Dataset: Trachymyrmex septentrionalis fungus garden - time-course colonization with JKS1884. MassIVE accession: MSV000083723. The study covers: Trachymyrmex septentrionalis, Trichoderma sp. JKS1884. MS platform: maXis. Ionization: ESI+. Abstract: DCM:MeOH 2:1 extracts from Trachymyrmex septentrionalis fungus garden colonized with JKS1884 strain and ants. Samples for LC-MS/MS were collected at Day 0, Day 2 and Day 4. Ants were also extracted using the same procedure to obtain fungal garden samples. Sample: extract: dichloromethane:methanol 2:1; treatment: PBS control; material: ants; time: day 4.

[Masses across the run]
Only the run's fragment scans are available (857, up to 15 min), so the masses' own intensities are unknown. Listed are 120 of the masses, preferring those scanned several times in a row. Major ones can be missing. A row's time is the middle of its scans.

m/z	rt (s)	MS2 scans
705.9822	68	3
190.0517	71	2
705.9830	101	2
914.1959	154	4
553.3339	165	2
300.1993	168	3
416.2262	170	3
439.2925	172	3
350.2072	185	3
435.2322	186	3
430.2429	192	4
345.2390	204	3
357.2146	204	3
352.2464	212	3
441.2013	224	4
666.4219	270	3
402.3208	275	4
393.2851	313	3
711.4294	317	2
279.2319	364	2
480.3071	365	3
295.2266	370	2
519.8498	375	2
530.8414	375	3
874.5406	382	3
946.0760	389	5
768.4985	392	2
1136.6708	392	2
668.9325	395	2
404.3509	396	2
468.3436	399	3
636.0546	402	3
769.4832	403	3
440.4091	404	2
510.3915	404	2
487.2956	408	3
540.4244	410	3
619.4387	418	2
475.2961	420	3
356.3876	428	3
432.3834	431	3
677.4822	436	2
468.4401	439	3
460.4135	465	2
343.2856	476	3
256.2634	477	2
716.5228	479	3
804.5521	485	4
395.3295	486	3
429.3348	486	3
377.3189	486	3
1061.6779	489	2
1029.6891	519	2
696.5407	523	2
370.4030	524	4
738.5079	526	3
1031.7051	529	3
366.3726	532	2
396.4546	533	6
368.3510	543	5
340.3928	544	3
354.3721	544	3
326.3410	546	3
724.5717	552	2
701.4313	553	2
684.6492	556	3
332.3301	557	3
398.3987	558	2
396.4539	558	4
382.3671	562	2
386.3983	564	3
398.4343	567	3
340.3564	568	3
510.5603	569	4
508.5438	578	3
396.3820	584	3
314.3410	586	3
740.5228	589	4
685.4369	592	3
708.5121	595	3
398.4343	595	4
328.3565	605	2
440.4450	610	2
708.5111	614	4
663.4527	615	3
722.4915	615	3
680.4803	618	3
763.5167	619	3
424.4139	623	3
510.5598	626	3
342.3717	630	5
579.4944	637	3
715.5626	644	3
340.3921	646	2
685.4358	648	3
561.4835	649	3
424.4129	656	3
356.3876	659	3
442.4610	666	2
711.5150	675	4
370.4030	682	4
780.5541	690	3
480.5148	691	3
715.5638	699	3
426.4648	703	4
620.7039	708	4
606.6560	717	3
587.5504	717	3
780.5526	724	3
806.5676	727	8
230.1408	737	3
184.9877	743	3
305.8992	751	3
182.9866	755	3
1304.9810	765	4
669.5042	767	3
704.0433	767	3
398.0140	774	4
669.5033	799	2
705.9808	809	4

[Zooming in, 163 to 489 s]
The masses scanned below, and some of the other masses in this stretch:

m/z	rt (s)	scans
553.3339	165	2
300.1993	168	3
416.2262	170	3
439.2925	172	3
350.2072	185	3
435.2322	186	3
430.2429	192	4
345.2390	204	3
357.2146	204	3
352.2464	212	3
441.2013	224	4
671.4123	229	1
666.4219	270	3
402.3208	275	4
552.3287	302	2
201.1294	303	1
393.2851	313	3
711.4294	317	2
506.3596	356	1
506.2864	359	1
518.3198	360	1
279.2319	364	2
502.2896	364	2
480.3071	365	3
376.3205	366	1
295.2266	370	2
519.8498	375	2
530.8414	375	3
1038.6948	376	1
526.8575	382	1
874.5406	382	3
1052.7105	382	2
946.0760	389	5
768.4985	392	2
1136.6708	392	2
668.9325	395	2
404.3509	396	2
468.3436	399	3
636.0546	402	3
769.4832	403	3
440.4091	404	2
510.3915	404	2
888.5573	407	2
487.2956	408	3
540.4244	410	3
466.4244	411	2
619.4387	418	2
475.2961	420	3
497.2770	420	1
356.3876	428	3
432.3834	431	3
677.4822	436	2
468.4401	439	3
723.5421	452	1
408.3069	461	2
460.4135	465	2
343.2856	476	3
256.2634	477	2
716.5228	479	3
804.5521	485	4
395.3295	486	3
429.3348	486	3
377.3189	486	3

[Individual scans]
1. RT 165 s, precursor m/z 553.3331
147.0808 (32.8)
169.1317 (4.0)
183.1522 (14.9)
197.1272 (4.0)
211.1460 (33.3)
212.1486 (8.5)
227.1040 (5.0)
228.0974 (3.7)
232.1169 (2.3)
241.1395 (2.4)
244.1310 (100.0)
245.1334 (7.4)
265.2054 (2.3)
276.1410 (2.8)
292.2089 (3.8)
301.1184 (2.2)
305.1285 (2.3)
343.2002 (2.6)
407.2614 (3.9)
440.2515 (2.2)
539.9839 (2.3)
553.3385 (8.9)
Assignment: Tentatively CC(C)CC(N)C(=O)N1CCCC1C(=O)NC(C(=O)N1CCCC1C(=O)NC(CCC(N)=O)C(=O)O)C(C)C or a related isomer (C26H44N6O7, [M+H]+). (p = 0.53).
Peak assignments: 147.0808 C10H11O+; 211.1460 C11H19N2O2+; 244.1310 C10H18N3O4+; 553.3385 precursor

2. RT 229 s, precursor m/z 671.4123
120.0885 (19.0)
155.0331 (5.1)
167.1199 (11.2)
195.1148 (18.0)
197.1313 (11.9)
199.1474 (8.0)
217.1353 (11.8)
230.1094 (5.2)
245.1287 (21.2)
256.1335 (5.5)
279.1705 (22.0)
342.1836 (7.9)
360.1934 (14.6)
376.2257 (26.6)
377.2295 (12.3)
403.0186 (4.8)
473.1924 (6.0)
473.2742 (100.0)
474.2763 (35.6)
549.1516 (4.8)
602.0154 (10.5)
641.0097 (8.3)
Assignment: Tentatively CC(C)CC(NC(=O)C(Cc1ccccc1)NC(=O)C1CCCN1C(=O)C1CCCN1C(=O)C(NC(=O)C(N)C(C)C)C(C)C)C(=O)O or a related isomer (C35H54N6O7, [M+H]+). (p = 0.54). Class: Polypeptides.
Peak assignments: 167.1199 C9H15N2O+; 195.1148 C10H15N2O2+; 217.1353 C13H17N2O+; 245.1287 C14H17N2O2+; 256.1335 C16H18NO2+; 342.1836 C19H24N3O3+; 360.1934 C19H26N3O4+; 376.2257 C20H30N3O4+; 473.2742 C20H37N6O7+

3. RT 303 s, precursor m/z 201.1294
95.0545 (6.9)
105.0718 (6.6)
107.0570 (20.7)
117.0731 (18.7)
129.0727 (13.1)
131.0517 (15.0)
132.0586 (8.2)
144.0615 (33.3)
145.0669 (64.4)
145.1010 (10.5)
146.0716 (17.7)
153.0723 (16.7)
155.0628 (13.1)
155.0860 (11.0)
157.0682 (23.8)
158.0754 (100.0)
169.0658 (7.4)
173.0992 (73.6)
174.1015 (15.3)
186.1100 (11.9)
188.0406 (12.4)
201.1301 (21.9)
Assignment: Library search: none. No formula scored well. Precursor loses C2H4 to 173.0992, C4H8 to 145.0669. Fragments with one fitting formula: 155.0860 C12H11+.

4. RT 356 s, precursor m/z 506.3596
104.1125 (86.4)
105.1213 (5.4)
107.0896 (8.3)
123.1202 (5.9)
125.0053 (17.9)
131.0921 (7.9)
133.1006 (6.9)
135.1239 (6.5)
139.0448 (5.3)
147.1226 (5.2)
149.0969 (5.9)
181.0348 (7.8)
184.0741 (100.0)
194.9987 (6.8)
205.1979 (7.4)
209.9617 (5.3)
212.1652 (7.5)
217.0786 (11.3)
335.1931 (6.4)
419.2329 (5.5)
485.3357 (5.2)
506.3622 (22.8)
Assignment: Tentatively the lipid LPC O-18:2 (C26H52NO6P, [M+H]+). (p = 0.58).
Peak assignments: 149.0969 C10H13O+; 184.0741 C5H15NO4P+; 212.1652 C12H22NO2+; 506.3622 precursor

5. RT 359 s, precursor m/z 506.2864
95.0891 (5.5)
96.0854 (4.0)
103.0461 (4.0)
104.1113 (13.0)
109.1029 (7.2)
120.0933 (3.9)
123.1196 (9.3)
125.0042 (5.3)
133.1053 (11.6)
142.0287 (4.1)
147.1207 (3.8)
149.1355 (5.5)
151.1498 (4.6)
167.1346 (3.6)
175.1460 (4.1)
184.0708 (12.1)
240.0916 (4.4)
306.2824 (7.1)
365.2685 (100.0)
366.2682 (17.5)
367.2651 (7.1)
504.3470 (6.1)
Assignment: Composition C24H45NO8P+; not identified further. (p = 0.98). Class: Glycerophospholipids.
Peak assignments: 109.1029 C8H13+; 151.1498 C11H19+; 306.2824 C20H36NO+; 365.2685 C22H37O4+; 366.2682 C21H36NO4+

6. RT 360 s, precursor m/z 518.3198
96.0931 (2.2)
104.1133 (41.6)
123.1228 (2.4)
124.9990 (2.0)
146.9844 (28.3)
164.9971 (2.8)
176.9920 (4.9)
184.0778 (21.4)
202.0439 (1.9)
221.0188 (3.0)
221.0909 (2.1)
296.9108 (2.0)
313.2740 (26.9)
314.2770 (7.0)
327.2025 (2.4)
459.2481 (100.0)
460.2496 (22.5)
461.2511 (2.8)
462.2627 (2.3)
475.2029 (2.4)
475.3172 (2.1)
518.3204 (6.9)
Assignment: Lipid LPC 16:0 (C24H50NO7P, [M+Na]+); chains and positions are not fixed. (p = 0.91).
Peak assignments: 146.9844 C4H4O4P+; 184.0778 C12H10NO+; 313.2740 C19H37O3+; 459.2481 C21H41NaO7P+; 518.3204 precursor

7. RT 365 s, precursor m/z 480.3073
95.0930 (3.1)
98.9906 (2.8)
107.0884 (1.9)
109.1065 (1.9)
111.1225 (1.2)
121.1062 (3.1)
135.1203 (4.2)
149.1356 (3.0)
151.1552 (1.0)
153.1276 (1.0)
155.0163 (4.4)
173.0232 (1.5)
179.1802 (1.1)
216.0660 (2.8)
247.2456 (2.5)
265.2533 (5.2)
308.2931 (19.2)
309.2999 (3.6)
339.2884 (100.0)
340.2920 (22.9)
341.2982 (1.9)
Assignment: Fragments are those of a lysophosphatidylethanolamine. Mass fits LPE 18:1, C23H46NO7P, as [M+H]+.
Peak assignments: 265.2533 C18H33O+

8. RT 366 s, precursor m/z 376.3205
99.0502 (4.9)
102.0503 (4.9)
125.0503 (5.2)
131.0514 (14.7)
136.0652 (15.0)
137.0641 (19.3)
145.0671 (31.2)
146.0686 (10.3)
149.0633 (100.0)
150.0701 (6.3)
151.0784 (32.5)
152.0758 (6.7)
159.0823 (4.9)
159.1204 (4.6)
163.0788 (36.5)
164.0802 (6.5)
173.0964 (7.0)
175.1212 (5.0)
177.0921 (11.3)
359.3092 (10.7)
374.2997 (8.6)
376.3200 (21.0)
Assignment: Composition C24H42NO2+; not identified further. A better scan would help confirm this. Much of the strong signal is not assigned to this ion.

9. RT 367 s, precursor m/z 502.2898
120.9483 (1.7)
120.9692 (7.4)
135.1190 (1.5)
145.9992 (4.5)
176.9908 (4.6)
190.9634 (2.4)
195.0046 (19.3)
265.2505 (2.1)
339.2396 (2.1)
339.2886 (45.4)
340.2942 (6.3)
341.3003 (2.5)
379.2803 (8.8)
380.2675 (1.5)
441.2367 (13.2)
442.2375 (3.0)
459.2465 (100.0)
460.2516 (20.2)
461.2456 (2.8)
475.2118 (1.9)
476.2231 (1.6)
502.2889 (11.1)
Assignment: Comes out with scan 7, and the two masses fit one molecule, C23H46NO7P, as [M+H]+ there and [M+Na]+ here. C23H46NO7P, seen as [M+Na]+: LPE 18:1. Class: lysophosphatidylethanolamine.
Peak assignments: 120.9692 C2H2O4P+; 145.9992 C2H6NNaO3P+; 195.0046 C3H9NaO6P+; 339.2886 C19H40NaO3+; 502.2889 precursor

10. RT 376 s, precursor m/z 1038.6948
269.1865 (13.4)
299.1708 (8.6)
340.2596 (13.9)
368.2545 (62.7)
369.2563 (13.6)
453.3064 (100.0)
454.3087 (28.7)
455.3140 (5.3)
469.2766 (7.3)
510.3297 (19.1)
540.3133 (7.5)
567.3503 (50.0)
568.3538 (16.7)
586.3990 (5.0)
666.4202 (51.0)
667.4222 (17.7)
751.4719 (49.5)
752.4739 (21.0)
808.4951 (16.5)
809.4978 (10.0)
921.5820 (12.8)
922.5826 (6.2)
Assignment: Likely formula C50H91N11O12 ([M+H]+, ion C50H92N11O12+). (p = 0.97). Class: Polypeptides.
Peak assignments: 809.4978 C41H69N4O12+; 921.5820 C44H77N10O11+
Candidates for C50H91N11O12 [M+H]+, with the chance of each: CCCCCCCC(=O)NC(C)(C)C(=O)NCC(=O)NC(C(=O)NC(C)(C)C(=O)NCC(=O)NCC(=O)NC(C(=O)NC(C)(C)C(=O)NCC(=O)NC(C(=O)NC(CO)CC(C)C)C(C)CC)C(C)C)C(C)C (48%); other (52%)

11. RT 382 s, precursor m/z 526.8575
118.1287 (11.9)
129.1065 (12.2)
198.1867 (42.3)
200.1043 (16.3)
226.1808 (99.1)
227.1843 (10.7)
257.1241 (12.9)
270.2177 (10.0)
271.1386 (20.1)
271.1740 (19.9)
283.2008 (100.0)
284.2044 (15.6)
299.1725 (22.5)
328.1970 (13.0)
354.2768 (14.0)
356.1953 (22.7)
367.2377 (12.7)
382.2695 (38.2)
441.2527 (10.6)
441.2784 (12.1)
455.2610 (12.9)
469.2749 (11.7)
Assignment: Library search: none. No formula scored well.

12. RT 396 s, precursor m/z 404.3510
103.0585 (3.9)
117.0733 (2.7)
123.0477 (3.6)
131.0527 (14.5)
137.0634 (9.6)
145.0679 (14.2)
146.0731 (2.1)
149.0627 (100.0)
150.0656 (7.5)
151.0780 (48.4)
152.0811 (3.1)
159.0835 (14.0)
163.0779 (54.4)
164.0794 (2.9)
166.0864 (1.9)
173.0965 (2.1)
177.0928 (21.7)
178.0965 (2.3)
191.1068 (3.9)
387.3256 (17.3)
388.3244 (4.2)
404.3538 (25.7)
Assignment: Formula only (level 4): ion C26H46NO2+; adduct uncertain.
Peak assignments: 177.0928 C11H13O2+; 387.3256 C26H43O2+; 388.3244 C25H42NO2+; 404.3538 precursor

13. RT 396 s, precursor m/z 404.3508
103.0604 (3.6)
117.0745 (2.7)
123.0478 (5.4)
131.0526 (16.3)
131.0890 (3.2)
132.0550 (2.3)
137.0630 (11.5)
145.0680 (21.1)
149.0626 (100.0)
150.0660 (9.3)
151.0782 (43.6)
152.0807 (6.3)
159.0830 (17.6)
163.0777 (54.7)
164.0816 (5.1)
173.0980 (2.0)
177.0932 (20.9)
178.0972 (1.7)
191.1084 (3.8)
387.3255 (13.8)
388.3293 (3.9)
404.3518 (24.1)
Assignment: Precursor ion composition C26H46NO2+; no structure assigned.
Peak assignments: 387.3255 C26H43O2+; 404.3518 precursor

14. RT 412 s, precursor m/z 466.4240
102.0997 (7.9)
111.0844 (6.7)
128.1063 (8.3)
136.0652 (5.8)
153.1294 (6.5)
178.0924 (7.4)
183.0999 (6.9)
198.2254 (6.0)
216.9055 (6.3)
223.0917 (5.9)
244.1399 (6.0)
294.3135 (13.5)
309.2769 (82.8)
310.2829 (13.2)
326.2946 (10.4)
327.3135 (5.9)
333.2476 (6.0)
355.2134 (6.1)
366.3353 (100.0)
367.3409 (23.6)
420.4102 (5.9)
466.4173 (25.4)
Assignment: Composition C29H56NO3+; not identified further. A better scan would help confirm this.

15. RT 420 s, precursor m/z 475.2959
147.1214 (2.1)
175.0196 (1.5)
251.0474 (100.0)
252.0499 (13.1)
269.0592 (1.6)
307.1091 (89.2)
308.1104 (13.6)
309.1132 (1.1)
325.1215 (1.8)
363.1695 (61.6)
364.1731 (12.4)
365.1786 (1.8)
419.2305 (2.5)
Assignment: Likely formula C28H43O4P ([M+H]+, ion C28H44O4P+). (p = 0.90). Class: Organic phosphoric acids and derivatives.
Peak assignments: 251.0474 C12H12O4P+; 307.1091 C16H20O4P+

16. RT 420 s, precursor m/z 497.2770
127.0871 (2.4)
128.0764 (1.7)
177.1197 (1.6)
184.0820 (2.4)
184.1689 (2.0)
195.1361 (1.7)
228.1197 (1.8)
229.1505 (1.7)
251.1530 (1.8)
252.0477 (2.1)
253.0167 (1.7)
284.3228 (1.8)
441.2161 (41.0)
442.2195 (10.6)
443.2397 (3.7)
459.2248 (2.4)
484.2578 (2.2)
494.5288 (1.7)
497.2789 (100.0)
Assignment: Comes out with scan 15, and together they fit one molecule, C28H43O4P, as [M+H]+ there and [M+Na]+ here. Without that clue: Ion formula probably C24H41N4O5S+. A better scan would help confirm this. (p = 0.67).
Peak assignments: 127.0871 C6H11N2O+; 195.1361 C7H19N2O4+; 441.2161 C20H33N4O5S+; 497.2789 precursor
Candidates for C24H40N4O5S [M+H]+, with the chance of each: Cc1c(C)c(S(=O)(=O)NC(N)=NCCCC(N)C(=O)OC(C)(C)C)c(C)c2c1OC(C)(C)CC2 (24%); Cc1c(C)c(S(=O)(=O)NC(N)=NCCCCNC(=O)OC(C)(C)C)c(C)c2c1OC(C)(C)CC2 (15%); other (61%)

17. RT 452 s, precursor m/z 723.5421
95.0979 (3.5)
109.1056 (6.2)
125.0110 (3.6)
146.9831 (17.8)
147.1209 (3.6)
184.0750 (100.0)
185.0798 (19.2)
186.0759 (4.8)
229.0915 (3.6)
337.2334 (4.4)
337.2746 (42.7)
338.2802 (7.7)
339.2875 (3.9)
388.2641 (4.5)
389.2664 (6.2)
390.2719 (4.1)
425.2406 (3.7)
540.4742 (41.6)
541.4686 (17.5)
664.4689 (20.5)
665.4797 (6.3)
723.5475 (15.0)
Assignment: Ion formula probably C41H76N2O6P+. (p = 0.70). Class: Sphingolipids.
Peak assignments: 184.0750 C5H15NO4P+; 337.2746 C21H37O3+; 723.5475 precursor

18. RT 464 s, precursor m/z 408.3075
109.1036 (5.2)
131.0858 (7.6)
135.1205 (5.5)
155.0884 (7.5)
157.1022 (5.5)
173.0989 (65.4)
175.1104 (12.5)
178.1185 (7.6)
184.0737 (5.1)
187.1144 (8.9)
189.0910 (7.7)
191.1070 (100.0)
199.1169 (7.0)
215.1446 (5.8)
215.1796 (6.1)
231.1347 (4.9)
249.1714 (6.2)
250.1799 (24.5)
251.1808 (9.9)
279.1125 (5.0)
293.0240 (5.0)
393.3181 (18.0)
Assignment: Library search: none. No formula scored well. Fragments with one fitting formula: 157.1022 C12H13+, 131.0858 C10H11+.

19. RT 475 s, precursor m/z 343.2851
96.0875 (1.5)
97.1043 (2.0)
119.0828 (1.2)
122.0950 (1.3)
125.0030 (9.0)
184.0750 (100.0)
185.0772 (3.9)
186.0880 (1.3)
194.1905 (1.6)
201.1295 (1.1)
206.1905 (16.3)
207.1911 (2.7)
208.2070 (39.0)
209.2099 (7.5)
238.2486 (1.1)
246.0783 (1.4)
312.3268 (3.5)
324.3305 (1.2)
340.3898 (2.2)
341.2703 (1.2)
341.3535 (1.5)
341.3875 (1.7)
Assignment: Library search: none. Ranked ion formulas (unconfirmed): C21H35N4+, score 0.12.

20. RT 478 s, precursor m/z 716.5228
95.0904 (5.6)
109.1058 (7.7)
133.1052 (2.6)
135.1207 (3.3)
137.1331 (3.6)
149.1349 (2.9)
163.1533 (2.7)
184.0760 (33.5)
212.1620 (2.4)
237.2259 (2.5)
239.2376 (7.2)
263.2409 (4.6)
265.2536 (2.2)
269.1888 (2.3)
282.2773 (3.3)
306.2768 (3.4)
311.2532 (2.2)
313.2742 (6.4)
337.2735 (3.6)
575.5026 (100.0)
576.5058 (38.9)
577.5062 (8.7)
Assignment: Composition C39H75NO8P+; not identified further. (p = 1.00). Class: Glycerophospholipids.
Peak assignments: 184.0760 C12H10NO+; 239.2376 C16H31O+; 313.2742 C19H37O3+; 575.5026 C37H67O4+

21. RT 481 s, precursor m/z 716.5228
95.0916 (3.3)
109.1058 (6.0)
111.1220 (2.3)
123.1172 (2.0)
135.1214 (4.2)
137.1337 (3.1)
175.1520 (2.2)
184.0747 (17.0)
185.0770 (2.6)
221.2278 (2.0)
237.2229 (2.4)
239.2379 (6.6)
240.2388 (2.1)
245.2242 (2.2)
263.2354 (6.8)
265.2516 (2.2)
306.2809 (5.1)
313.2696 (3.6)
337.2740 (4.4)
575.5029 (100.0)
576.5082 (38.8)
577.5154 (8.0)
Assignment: Composition C39H75NO8P+; not identified further. (p = 1.00). Class: Glycerophospholipids.
Peak assignments: 184.0747 C5H15NO4P+; 239.2379 C16H31O+; 306.2809 C20H36NO+; 337.2740 C21H37O3+; 575.5029 C37H67O4+

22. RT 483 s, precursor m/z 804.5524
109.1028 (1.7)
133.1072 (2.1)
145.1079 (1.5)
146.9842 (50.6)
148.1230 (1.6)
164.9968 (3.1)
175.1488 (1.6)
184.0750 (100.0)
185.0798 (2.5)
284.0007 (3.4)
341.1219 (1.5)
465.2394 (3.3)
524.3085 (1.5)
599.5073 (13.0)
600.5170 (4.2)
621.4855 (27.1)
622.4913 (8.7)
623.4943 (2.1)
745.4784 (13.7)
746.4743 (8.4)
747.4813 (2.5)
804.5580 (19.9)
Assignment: Composition C44H80NNaO8P+; not identified further. (p = 0.98). Class: Glycerophospholipids.
Peak assignments: 146.9842 C4H4O4P+; 745.4784 C41H71NaO8P+; 746.4743 C40H70NNaO8P+; 804.5580 precursor

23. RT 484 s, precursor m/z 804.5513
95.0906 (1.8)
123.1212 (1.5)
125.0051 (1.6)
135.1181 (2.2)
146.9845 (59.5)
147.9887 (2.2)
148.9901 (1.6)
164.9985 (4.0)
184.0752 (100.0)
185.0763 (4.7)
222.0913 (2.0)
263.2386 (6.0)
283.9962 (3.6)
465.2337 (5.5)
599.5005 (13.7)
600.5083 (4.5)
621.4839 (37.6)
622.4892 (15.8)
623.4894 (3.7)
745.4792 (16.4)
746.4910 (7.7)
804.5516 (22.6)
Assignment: Composition C44H80NNaO8P+; not identified further. (p = 0.98). Class: Glycerophospholipids.
Peak assignments: 146.9845 C4H4O4P+; 263.2386 C18H31O+; 600.5083 C33H72NNaO4P+; 745.4792 C41H71NaO8P+; 804.5516 precursor

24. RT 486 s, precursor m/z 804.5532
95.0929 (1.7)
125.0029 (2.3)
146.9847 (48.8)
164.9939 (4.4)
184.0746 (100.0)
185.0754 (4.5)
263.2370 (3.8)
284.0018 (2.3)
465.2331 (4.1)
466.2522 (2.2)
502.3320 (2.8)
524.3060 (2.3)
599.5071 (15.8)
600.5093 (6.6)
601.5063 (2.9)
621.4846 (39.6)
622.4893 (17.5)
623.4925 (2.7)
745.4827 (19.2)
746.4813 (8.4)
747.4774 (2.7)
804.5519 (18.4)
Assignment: Composition C44H80NNaO8P+; not identified further. (p = 0.98). Class: Glycerophospholipids.
Peak assignments: 146.9847 C4H4O4P+; 164.9939 C2H7NaO5P+; 745.4827 C41H71NaO8P+; 746.4813 C40H70NNaO8P+; 804.5519 precursor

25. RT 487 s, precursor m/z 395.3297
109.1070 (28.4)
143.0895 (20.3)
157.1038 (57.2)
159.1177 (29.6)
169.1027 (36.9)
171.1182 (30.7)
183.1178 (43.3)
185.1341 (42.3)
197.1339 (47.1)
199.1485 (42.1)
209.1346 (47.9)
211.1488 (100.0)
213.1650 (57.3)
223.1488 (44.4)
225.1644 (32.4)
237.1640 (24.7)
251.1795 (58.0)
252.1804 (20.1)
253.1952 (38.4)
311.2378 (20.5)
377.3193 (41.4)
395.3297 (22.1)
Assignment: Composition C28H43O+; not identified further. (p = 1.00). Class: Steroids and steroid derivatives.
Peak assignments: 159.1177 C12H15+; 169.1027 C13H13+; 171.1182 C13H15+; 183.1178 C14H15+; 185.1341 C14H17+; 197.1339 C15H17+; 199.1485 C15H19+; 209.1346 C16H17+; 211.1488 C16H19+; 213.1650 C16H21+; 223.1488 C17H19+; 225.1644 C17H21+; 237.1640 C18H21+; 251.1795 C19H23+; 253.1952 C19H25+; 311.2378 C22H31O+; 395.3297 precursor

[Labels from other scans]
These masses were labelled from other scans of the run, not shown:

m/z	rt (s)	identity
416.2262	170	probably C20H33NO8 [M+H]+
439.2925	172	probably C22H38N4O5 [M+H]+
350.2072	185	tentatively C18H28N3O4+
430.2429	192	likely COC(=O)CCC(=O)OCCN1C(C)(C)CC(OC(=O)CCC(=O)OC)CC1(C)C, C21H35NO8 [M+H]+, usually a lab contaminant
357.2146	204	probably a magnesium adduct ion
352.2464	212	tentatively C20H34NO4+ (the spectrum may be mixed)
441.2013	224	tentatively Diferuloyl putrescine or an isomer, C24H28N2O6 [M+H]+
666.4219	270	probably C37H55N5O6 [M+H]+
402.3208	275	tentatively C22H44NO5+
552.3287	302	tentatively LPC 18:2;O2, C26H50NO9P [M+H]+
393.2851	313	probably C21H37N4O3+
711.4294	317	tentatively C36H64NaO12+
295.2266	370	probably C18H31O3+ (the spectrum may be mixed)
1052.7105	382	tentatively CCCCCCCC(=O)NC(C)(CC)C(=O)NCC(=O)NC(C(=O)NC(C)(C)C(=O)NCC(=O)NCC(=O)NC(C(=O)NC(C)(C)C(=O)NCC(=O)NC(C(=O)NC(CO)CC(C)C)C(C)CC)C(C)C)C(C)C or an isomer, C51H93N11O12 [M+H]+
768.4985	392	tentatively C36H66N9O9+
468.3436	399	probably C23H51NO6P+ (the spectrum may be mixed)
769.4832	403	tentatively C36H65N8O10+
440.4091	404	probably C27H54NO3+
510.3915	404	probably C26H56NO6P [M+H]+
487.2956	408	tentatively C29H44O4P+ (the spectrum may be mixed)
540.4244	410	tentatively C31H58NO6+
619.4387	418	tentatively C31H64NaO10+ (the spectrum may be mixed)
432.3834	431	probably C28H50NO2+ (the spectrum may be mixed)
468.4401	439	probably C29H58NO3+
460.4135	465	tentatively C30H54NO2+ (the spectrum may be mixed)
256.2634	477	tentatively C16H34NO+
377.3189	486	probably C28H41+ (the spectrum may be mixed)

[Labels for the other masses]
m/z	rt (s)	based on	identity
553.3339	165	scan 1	tentatively CC(C)CC(N)C(=O)N1CCCC1C(=O)NC(C(=O)N1CCCC1C(=O)NC(CCC(N)=O)C(=O)O)C(C)C or an isomer, C26H44N6O7 [M+H]+
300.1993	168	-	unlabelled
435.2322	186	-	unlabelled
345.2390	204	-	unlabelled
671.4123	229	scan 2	tentatively CC(C)CC(NC(=O)C(Cc1ccccc1)NC(=O)C1CCCN1C(=O)C1CCCN1C(=O)C(NC(=O)C(N)C(C)C)C(C)C)C(=O)O or an isomer, C35H54N6O7 [M+H]+
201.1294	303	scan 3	unlabelled
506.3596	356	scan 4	tentatively LPC O-18:2, C26H52NO6P [M+H]+
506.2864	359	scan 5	C24H45NO8P+
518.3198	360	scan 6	LPC 16:0, C24H50NO7P [M+Na]+
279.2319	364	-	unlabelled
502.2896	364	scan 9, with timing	probably [M+Na]+ of the molecule that gives 480.3071 (LPE 18:1)
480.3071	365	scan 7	LPE 18:1, C23H46NO7P [M+H]+
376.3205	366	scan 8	probably C24H42NO2+ (the spectrum may be mixed)
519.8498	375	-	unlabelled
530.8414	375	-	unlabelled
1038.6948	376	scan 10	probably C50H91N11O12 [M+H]+
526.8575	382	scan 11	unlabelled
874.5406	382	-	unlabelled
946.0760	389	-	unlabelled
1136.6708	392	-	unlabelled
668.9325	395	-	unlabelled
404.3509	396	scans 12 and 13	C26H46NO2+
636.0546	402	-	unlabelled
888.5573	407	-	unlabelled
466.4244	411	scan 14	probably C29H56NO3+
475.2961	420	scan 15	probably C28H43O4P [M+H]+
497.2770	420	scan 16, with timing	tentatively C24H41N4O5S+, though it may just be [M+Na]+ of the molecule that gives 475.2961 (C28H43O4P)
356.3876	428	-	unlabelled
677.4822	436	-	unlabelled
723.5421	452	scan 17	tentatively C41H76N2O6P+
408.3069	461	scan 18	unlabelled
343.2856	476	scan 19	unlabelled
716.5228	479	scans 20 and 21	C39H75NO8P+
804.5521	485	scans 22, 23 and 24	C44H80NNaO8P+
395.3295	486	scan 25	C28H43O+
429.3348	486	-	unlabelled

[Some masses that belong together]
- At 365 s, 2 masses probably come from one molecule, LPE 18:1 (C23H46NO7P): 480.3071 [M+H]+ and 502.2896 [M+Na]+.